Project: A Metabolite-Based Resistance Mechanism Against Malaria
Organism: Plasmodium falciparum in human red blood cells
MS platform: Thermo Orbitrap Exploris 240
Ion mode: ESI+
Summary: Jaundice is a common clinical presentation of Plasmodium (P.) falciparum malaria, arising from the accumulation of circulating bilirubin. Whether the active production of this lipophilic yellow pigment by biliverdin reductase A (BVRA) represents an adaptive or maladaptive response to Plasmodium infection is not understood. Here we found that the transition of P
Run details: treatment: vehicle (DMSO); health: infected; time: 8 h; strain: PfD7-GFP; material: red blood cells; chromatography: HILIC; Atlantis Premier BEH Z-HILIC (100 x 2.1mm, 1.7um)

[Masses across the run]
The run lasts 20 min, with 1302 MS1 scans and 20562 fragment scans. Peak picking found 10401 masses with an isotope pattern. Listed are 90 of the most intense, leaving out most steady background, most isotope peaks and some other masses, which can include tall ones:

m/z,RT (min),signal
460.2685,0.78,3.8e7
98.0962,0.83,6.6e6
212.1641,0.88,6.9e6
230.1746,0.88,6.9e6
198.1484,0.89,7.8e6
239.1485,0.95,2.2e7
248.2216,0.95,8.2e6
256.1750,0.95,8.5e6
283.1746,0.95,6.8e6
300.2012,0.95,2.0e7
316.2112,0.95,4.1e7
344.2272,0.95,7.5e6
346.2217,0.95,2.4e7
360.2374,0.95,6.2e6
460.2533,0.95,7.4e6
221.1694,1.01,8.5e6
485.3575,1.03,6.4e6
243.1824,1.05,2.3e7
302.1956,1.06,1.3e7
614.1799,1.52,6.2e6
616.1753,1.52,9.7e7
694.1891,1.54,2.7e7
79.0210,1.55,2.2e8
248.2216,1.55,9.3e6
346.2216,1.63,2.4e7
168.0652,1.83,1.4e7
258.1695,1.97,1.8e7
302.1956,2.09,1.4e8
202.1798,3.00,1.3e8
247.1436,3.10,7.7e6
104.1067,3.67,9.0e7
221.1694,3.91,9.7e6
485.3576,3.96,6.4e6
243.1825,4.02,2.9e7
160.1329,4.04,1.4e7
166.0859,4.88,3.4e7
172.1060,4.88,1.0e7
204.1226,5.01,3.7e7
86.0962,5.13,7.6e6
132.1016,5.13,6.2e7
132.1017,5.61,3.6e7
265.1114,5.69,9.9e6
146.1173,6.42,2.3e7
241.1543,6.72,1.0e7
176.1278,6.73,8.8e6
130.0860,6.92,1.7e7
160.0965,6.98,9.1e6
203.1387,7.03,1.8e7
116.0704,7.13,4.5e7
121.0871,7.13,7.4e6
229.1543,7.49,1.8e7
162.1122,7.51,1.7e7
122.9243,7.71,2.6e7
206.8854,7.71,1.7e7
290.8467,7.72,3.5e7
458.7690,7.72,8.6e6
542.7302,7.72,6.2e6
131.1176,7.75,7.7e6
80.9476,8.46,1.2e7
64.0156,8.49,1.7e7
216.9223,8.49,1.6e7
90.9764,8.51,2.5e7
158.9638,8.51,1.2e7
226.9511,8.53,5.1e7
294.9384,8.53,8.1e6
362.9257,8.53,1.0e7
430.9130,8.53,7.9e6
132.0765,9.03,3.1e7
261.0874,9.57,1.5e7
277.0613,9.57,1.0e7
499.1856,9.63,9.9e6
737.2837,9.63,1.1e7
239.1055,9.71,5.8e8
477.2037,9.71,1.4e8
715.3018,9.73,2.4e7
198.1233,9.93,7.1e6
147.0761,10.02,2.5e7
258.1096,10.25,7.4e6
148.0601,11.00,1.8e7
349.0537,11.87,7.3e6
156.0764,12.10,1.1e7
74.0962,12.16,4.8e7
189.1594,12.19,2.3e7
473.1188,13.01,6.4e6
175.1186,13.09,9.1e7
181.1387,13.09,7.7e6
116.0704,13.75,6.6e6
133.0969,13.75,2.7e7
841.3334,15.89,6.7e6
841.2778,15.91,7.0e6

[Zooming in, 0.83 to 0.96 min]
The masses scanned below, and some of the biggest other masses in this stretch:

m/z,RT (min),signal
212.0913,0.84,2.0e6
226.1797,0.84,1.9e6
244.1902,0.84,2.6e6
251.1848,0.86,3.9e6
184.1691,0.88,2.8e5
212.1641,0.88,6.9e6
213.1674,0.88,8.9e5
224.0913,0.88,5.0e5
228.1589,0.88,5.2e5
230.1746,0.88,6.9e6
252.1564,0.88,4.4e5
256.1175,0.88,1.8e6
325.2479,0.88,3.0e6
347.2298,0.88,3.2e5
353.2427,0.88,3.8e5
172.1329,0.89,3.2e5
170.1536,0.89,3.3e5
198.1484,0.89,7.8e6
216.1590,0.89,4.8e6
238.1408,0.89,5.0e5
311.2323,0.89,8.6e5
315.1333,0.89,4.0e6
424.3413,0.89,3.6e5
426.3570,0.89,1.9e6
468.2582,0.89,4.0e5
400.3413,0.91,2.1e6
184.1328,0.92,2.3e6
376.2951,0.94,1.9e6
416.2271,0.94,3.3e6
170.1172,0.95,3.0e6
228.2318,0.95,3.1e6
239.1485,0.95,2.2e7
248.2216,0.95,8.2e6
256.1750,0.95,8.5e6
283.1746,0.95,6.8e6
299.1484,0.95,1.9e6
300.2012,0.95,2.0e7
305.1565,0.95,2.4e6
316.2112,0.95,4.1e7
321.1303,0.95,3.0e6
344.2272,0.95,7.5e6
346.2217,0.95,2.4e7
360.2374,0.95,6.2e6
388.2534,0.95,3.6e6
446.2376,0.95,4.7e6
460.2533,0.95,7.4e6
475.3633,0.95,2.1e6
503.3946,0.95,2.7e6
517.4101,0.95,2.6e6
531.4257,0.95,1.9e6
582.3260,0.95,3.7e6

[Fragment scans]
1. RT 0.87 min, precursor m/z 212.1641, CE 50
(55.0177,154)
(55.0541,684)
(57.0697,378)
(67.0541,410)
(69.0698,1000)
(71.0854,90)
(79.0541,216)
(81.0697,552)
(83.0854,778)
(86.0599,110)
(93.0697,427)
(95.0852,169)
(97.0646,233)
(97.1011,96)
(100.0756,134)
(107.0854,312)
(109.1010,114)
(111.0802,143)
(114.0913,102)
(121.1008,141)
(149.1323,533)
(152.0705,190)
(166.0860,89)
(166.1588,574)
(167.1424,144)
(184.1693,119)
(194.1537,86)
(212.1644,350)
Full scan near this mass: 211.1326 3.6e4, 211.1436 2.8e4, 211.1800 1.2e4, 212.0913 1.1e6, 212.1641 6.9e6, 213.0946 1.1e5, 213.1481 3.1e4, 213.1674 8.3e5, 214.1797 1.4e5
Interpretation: Level 3: related to the [M+H-H2O]+ ion of Dodecanedioic acid, O=C(O)CCCCCCCCCCC(=O)O, with +HN -O (-0.9840 Da). Ion formula C12H22NO2+. Reads as O replaced by NH (such as acid to amide). The scaffold is a hypothesis.
Peak assignments: 212.1644 precursor; 167.1424 C11H19O+ (loss of CH3NO); 166.1588 C11H20N+ (loss of CH2O2); 149.1323 C11H17+ (loss of CH5NO2); 121.1008 C9H13+ (loss of C3H9NO2); 114.0913 C6H12NO+ (loss of C6H10O); 111.0802 C7H11O+; 109.1010 C8H13+; 107.0854 C8H11+; 97.1011 C7H13+; 97.0646 C6H9O+; 95.0852 C7H11+; 93.0697 C7H9+; 83.0854 C6H11+; 81.0697 C6H9+; 79.0541 C6H7+; 71.0854 C5H11+; 69.0698 C5H9+; 67.0541 C5H7+; 57.0697 C4H9+; 55.0541 C4H7+

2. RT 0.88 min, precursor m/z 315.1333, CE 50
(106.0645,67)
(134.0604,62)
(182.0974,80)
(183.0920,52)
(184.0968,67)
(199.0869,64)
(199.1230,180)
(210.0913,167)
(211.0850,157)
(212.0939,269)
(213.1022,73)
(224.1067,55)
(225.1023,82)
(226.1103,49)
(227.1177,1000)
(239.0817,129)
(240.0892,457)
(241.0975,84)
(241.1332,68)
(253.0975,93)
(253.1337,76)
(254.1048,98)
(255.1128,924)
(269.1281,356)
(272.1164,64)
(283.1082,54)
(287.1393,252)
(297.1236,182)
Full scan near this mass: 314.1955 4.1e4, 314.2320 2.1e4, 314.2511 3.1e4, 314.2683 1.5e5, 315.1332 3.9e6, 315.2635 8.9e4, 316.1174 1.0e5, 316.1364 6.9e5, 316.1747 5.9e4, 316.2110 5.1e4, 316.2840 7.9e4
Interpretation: Likely formula C17H18N2O4 ([M+H]+, ion C17H19N2O4+).
Peak assignments: 297.1236 C17H17N2O3+ (loss of H2O); 287.1393 C16H19N2O3+ (loss of CO); 283.1082 C16H15N2O3+ (loss of CH4O); 269.1281 C16H17N2O2+ (loss of CH2O2); 255.1128 C15H15N2O2+ (loss of C2H4O2); 253.1337 C16H17N2O+ (loss of CH2O3); 253.0975 C15H13N2O2+ (loss of C2H6O2); 241.1332 C15H17N2O+ (loss of C2H2O3); 241.0975 C14H13N2O2+ (loss of C3H6O2); 240.0892 C14H12N2O2+•; 239.0817 C14H11N2O2+ (loss of C3H8O2); 227.1177 C14H15N2O+ (loss of C3H4O3); 225.1023 C14H13N2O+ (loss of C3H6O3); 224.1067 C15H14NO+ (loss of C2H5NO3); 213.1022 C13H13N2O+; 212.0939 C13H12N2O+•; 210.0913 C14H12NO+; 199.1230 C13H15N2+; 199.0869 C12H11N2O+; 184.0968 C9H14NO3+; 183.0920 C12H11N2+; 134.0604 C8H8NO+; 106.0645 C7H8N+

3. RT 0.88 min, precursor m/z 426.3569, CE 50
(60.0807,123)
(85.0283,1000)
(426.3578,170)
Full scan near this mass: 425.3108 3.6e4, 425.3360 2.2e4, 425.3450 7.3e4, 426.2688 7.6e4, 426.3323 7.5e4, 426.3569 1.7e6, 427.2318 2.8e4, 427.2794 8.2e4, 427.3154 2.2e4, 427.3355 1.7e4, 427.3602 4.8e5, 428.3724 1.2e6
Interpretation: Ion formula C25H48NO4+; adduct and structure open.
Peak assignments: 426.3578 precursor; 85.0283 C4H5O2+; 60.0807 C3H10N+

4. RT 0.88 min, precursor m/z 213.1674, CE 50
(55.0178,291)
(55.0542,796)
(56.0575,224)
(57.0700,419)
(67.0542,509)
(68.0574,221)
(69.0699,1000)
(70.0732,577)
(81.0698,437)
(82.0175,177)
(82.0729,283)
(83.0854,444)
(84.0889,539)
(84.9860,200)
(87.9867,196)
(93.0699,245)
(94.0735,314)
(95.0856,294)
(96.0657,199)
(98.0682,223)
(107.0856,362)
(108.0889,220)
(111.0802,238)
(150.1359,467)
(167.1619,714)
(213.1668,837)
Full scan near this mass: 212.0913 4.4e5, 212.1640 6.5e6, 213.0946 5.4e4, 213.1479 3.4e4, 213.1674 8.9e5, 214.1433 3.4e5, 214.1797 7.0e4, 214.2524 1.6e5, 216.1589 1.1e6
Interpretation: Ion formula C12H22NO2+; adduct and structure open. What was isolated is the M+1 isotope of that ion.

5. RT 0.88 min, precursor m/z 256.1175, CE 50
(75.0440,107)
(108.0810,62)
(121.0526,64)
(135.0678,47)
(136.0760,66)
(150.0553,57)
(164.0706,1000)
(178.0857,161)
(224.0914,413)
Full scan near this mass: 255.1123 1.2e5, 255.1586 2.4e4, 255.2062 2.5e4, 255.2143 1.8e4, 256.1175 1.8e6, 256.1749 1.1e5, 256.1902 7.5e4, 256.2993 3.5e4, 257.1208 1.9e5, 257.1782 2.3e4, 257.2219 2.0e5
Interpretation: Ion formula C12H18NO5+; adduct and structure open.
Peak assignments: 224.0914 C11H14NO4+ (loss of CH4O); 178.0857 C10H12NO2+ (loss of C2H6O3); 164.0706 C9H10NO2+ (loss of C3H8O3); 150.0553 C8H8NO2+; 136.0760 C8H10NO+; 108.0810 C7H10N+; 75.0440 C3H7O2+

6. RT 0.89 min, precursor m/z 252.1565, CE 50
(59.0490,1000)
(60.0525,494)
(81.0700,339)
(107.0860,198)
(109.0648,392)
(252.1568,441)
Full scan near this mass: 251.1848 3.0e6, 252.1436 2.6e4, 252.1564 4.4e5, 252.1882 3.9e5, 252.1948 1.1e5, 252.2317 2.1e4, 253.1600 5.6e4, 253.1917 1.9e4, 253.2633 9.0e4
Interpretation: Likely formula C12H23NO3 ([M+Na]+, ion C12H23NNaO3+). This ion alone may not settle the call. The spectrum may be mixed.
Peak assignments: 252.1568 precursor; 109.0648 C7H9O+; 107.0860 C8H11+; 81.0700 C6H9+; 59.0490 C3H7O+

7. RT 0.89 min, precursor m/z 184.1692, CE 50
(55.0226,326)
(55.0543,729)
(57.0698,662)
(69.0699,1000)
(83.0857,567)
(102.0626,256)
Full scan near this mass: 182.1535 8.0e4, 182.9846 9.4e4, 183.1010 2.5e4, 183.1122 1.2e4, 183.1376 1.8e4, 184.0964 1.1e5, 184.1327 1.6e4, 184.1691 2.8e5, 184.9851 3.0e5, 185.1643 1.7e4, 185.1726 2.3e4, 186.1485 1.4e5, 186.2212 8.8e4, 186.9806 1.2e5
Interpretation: Appears at about the same time as scan 1, which has this ion among its fragments, so it may be a piece formed before the scan. Without that clue: Ion formula C11H22NO+; adduct and structure open.
Peak assignments: 83.0857 C6H11+; 69.0699 C5H9+; 57.0698 C4H9+; 55.0543 C4H7+

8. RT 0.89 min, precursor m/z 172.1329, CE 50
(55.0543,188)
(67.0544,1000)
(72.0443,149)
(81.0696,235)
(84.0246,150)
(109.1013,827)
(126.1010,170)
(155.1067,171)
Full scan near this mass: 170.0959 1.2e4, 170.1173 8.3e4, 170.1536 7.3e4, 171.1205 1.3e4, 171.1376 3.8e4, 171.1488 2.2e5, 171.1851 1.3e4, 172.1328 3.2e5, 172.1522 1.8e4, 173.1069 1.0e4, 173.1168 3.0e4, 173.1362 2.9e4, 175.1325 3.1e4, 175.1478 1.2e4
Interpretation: Likely formula C9H17NO2 ([M+H]+, ion C9H18NO2+).
Peak assignments: 155.1067 C9H15O2+ (loss of NH3); 109.1013 C8H13+ (loss of CH5NO2); 81.0696 C6H9+ (loss of C3H9NO2); 72.0443 C3H6NO+; 67.0544 C5H7+; 55.0543 C4H7+

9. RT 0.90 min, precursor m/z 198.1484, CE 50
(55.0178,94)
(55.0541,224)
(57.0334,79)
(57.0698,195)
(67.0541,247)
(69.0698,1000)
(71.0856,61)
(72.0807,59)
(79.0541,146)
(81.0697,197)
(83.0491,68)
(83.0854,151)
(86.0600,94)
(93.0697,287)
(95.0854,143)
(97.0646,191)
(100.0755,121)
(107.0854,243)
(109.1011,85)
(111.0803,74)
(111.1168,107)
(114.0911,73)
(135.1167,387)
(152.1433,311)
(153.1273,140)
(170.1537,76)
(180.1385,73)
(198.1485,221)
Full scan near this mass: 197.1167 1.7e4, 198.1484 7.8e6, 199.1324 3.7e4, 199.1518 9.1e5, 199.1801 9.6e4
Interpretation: Ion formula C11H20NO2+; adduct and structure open.
Peak assignments: 198.1485 precursor; 180.1385 C11H18NO+ (loss of H2O); 170.1537 C10H20NO+ (loss of CO); 153.1273 C10H17O+ (loss of CH3NO); 152.1433 C10H18N+ (loss of CH2O2); 135.1167 C10H15+ (loss of CH5NO2); 114.0911 C6H12NO+ (loss of C5H8O); 111.1168 C8H15+ (loss of C3H5NO2); 111.0803 C7H11O+ (loss of C4H9NO); 109.1011 C8H13+ (loss of C3H7NO2); 107.0854 C8H11+ (loss of C3H9NO2); 100.0755 C5H10NO+ (loss of C6H10O); 97.0646 C6H9O+; 95.0854 C7H11+; 93.0697 C7H9+; 86.0600 C4H8NO+; 83.0854 C6H11+; 83.0491 C5H7O+; 81.0697 C6H9+; 79.0541 C6H7+; 72.0807 C4H10N+; 71.0856 C5H11+; 69.0698 C5H9+; 67.0541 C5H7+; 57.0698 C4H9+; 57.0334 C3H5O+; 55.0541 C4H7+; 55.0178 C3H3O+

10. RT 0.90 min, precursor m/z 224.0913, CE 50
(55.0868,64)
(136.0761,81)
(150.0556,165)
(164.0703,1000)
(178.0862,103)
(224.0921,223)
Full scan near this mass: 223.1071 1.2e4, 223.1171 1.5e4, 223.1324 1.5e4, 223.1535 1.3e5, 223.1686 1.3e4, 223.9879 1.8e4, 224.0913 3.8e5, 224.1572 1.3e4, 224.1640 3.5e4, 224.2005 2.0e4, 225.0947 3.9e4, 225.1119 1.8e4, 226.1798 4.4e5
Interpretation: Elutes with scan 5, whose fragments include this mass, so it may be a piece broken off in the ion source. Going by this scan only: Likely formula C11H13NO4 ([M+H]+, ion C11H14NO4+).
Peak assignments: 224.0921 precursor; 178.0862 C10H12NO2+ (loss of CH2O2); 164.0703 C9H10NO2+ (loss of C2H4O2); 150.0556 C8H8NO2+ (loss of C3H6O2); 136.0761 C8H10NO+ (loss of C3H4O3)

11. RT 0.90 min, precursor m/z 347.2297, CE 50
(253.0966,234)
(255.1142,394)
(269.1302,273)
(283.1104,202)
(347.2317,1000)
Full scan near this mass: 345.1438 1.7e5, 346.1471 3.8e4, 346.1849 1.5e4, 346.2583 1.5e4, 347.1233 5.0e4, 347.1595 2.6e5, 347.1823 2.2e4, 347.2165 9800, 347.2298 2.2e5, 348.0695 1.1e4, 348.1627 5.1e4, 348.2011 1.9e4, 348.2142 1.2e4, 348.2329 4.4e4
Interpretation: Ion formula probably C18H32N2NaO3+. This ion alone may not settle the call. Much of the strong signal is not assigned to this ion. The spectrum may be mixed.

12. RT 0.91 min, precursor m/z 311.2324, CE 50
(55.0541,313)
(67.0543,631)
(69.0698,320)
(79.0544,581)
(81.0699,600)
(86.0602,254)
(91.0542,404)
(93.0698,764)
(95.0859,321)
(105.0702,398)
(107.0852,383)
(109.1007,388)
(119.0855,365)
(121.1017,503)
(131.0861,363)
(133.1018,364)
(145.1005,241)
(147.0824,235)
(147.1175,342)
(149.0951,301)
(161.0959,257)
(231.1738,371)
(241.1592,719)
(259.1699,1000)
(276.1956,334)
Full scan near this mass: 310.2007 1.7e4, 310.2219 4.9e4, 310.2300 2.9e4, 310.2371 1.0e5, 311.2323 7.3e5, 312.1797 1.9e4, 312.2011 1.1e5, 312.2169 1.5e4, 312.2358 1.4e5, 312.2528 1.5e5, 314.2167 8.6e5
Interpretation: Neutral losses: H2O + NH3 to 276.1956. Small ions: 119.0855 C9H11+, 109.1007 C8H13+, 107.0852 C8H11+, 105.0702 C8H9+, 93.0698 C7H9+, 91.0542 C7H7+, 86.0602 C4H8NO+, 81.0699 C6H9+, 79.0544 C6H7+, 69.0698 C5H9+, 67.0543 C5H7+, 55.0541 C4H7+. Often a marker: 91.0542 (benzyl or tropylium); isomers are possible.

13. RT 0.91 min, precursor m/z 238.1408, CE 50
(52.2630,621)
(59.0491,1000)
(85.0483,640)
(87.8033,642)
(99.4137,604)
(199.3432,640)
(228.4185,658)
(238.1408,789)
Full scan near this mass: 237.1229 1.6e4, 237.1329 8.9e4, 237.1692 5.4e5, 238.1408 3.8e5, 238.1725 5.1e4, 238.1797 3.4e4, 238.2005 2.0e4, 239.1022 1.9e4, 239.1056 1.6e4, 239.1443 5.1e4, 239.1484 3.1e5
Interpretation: Ion formula probably C11H21NNaO3+. This ion alone may not settle the call. Much of the strong signal is not assigned to this ion.

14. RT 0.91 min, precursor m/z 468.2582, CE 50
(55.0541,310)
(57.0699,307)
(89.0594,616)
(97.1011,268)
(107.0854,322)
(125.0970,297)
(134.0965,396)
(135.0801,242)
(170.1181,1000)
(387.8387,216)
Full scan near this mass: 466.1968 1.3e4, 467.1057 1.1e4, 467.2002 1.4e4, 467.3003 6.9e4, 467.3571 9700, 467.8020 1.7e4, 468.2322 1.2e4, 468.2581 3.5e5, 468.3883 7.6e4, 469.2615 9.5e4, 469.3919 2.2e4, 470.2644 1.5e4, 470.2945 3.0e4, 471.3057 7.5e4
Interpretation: Small ions: 135.0801 C9H11O+, 134.0965 C9H12N+, 107.0854 C8H11+, 97.1011 C7H13+, 89.0594 C4H9O2+, 57.0699 C4H9+, 55.0541 C4H7+. Often a marker: 89.0594 (polyethylene glycol unit); isomers are possible.

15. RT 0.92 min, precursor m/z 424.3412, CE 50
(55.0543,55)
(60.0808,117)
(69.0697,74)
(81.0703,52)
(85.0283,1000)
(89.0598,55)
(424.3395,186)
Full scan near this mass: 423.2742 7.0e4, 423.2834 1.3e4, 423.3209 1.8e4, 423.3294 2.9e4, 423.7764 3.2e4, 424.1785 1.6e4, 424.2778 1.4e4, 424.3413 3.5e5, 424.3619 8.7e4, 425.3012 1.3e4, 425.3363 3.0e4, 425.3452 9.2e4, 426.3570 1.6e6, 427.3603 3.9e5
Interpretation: Ion formula C25H46NO4+; adduct and structure open. Likely class: Fatty Acyls.
Peak assignments: 424.3395 precursor; 85.0283 C4H5O2+; 81.0703 C6H9+; 69.0697 C5H9+; 60.0808 C3H10N+; 55.0543 C4H7+

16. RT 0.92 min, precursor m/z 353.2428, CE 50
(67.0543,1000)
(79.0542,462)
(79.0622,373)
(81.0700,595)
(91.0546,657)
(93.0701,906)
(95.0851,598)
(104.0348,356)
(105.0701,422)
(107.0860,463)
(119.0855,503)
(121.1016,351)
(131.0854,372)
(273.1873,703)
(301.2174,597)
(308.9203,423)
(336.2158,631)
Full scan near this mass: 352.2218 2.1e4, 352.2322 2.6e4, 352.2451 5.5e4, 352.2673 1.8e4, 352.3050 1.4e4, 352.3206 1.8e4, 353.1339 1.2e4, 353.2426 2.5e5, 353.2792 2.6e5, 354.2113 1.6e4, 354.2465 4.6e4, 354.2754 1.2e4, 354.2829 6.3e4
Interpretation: Ion formula C19H33N2O4+; adduct and structure open.
Structure candidates for C19H29NO4 [M+NH4]+, most likely first: 10% Cinnabaramide A, CCCCCCC1C(=O)NC2(C(O)C3C=CCCC3)C(=O)OC12C; 90% not listed
Peak assignments: 336.2158 C19H30NO4+ (loss of NH3); 131.0854 C10H11+; 121.1016 C9H13+; 119.0855 C9H11+; 107.0860 C8H11+; 105.0701 C8H9+; 104.0348 C3H6NO3+; 95.0851 C7H11+; 93.0701 C7H9+; 91.0546 C7H7+; 81.0700 C6H9+; 79.0542 C6H7+; 67.0543 C5H7+

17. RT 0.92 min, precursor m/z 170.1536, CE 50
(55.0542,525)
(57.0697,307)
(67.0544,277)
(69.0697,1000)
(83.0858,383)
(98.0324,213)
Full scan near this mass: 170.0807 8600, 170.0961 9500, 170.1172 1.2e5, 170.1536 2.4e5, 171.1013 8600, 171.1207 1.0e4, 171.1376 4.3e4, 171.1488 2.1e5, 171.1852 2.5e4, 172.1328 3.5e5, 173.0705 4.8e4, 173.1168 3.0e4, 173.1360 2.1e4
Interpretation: Ion formula C10H20NO+; adduct and structure open.
Peak assignments: 83.0858 C6H11+ (loss of C4H9NO); 69.0697 C5H9+; 67.0544 C5H7+; 57.0697 C4H9+; 55.0542 C4H7+

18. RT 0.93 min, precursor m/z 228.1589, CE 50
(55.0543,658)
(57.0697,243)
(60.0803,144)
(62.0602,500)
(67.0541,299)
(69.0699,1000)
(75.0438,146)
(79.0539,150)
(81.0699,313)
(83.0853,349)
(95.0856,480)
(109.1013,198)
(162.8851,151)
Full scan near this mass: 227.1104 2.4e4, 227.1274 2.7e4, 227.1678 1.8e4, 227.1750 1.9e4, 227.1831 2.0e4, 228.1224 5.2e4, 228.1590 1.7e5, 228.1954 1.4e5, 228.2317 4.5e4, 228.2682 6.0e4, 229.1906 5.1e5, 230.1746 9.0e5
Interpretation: Ion formula C12H22NO3+; adduct and structure open.
Peak assignments: 109.1013 C8H13+; 95.0856 C7H11+; 83.0853 C6H11+; 81.0699 C6H9+; 79.0539 C6H7+; 75.0438 C3H7O2+; 69.0699 C5H9+; 67.0541 C5H7+; 57.0697 C4H9+; 55.0543 C4H7+

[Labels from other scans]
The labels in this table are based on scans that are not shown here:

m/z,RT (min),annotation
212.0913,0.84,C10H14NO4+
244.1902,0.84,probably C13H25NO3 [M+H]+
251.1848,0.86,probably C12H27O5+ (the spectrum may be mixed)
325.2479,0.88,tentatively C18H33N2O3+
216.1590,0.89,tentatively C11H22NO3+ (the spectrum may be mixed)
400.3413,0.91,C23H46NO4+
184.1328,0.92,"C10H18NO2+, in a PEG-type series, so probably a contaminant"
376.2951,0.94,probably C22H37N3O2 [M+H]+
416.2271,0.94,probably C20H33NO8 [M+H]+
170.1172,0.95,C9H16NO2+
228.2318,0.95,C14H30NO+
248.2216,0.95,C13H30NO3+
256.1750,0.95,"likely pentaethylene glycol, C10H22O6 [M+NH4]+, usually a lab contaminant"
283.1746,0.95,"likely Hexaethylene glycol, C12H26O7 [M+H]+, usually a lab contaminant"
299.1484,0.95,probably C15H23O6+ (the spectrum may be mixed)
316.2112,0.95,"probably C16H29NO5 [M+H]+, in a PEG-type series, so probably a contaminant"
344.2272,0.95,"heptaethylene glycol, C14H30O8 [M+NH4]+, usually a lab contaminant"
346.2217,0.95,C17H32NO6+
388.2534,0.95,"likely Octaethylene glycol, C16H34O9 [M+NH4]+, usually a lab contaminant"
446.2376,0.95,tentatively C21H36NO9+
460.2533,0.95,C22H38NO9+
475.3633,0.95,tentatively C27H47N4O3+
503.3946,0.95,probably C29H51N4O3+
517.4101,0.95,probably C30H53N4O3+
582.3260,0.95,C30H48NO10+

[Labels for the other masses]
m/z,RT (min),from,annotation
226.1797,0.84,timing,probably [M+H-H2O]+ of the molecule that gives 244.1902 (C13H25NO3)
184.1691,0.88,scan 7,C11H22NO+
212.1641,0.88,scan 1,C12H22NO2+
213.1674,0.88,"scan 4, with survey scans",probably an isotope peak of 212.1641
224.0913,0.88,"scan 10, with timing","C11H14NO4+, probably an in-source fragment of the molecule that gives 256.1175 (C12H18NO5+)"
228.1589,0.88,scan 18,"C12H22NO3+, in a PEG-type series, so probably a contaminant"
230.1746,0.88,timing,probably [M+H]+ of the molecule that gives 252.1564 (C12H23NO3)
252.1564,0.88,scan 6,probably C12H23NO3 [M+Na]+ (the spectrum may be mixed)
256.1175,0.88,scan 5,C12H18NO5+
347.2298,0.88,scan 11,tentatively C18H32N2NaO3+ (the spectrum may be mixed)
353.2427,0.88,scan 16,C19H33N2O4+
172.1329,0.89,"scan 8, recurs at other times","probably C9H17NO2 [M+H]+ (perhaps background, or a peak's tail)"
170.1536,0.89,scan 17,C10H20NO+
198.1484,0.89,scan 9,C11H20NO2+
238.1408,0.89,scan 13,tentatively C11H21NNaO3+ (the spectrum may be mixed)
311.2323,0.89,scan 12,no label
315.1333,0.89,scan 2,probably C17H18N2O4 [M+H]+
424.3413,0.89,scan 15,C25H46NO4+
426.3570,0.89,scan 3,C25H48NO4+
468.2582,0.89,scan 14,no label
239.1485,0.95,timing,"probably [M+H]+ of the molecule that gives 256.1750 (likely pentaethylene glycol), usually a lab contaminant"
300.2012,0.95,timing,"probably [M+NH4]+ of the molecule that gives 283.1746 (likely Hexaethylene glycol), usually a lab contaminant"
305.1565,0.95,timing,"probably [M+Na]+ of the molecule that gives 283.1746 (likely Hexaethylene glycol), usually a lab contaminant"
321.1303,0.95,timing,"probably [M+K]+ of the molecule that gives 283.1746 (likely Hexaethylene glycol), usually a lab contaminant"
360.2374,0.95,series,"probably an ethoxylated polymer, in a series 44.026 Da apart in neutral mass"
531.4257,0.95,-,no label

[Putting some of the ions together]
- At 0.84 min, 2 masses probably come from one molecule, C13H25NO3: 244.1902 [M+H]+ and 226.1797 [M+H-H2O]+.
- At 0.88 min, 2 masses probably come from one molecule, C12H23NO3: 252.1564 [M+Na]+ and 230.1746 [M+H]+.
- At 0.95 min, 2 masses probably come from one molecule, likely pentaethylene glycol (C10H22O6), usually a lab contaminant: 256.1750 [M+NH4]+ and 239.1485 [M+H]+.
- At 0.95 min, 4 masses probably come from one molecule, likely Hexaethylene glycol (C12H26O7), usually a lab contaminant: 283.1746 [M+H]+, 305.1565 [M+Na]+, 300.2012 [M+NH4]+ and 321.1303 [M+K]+.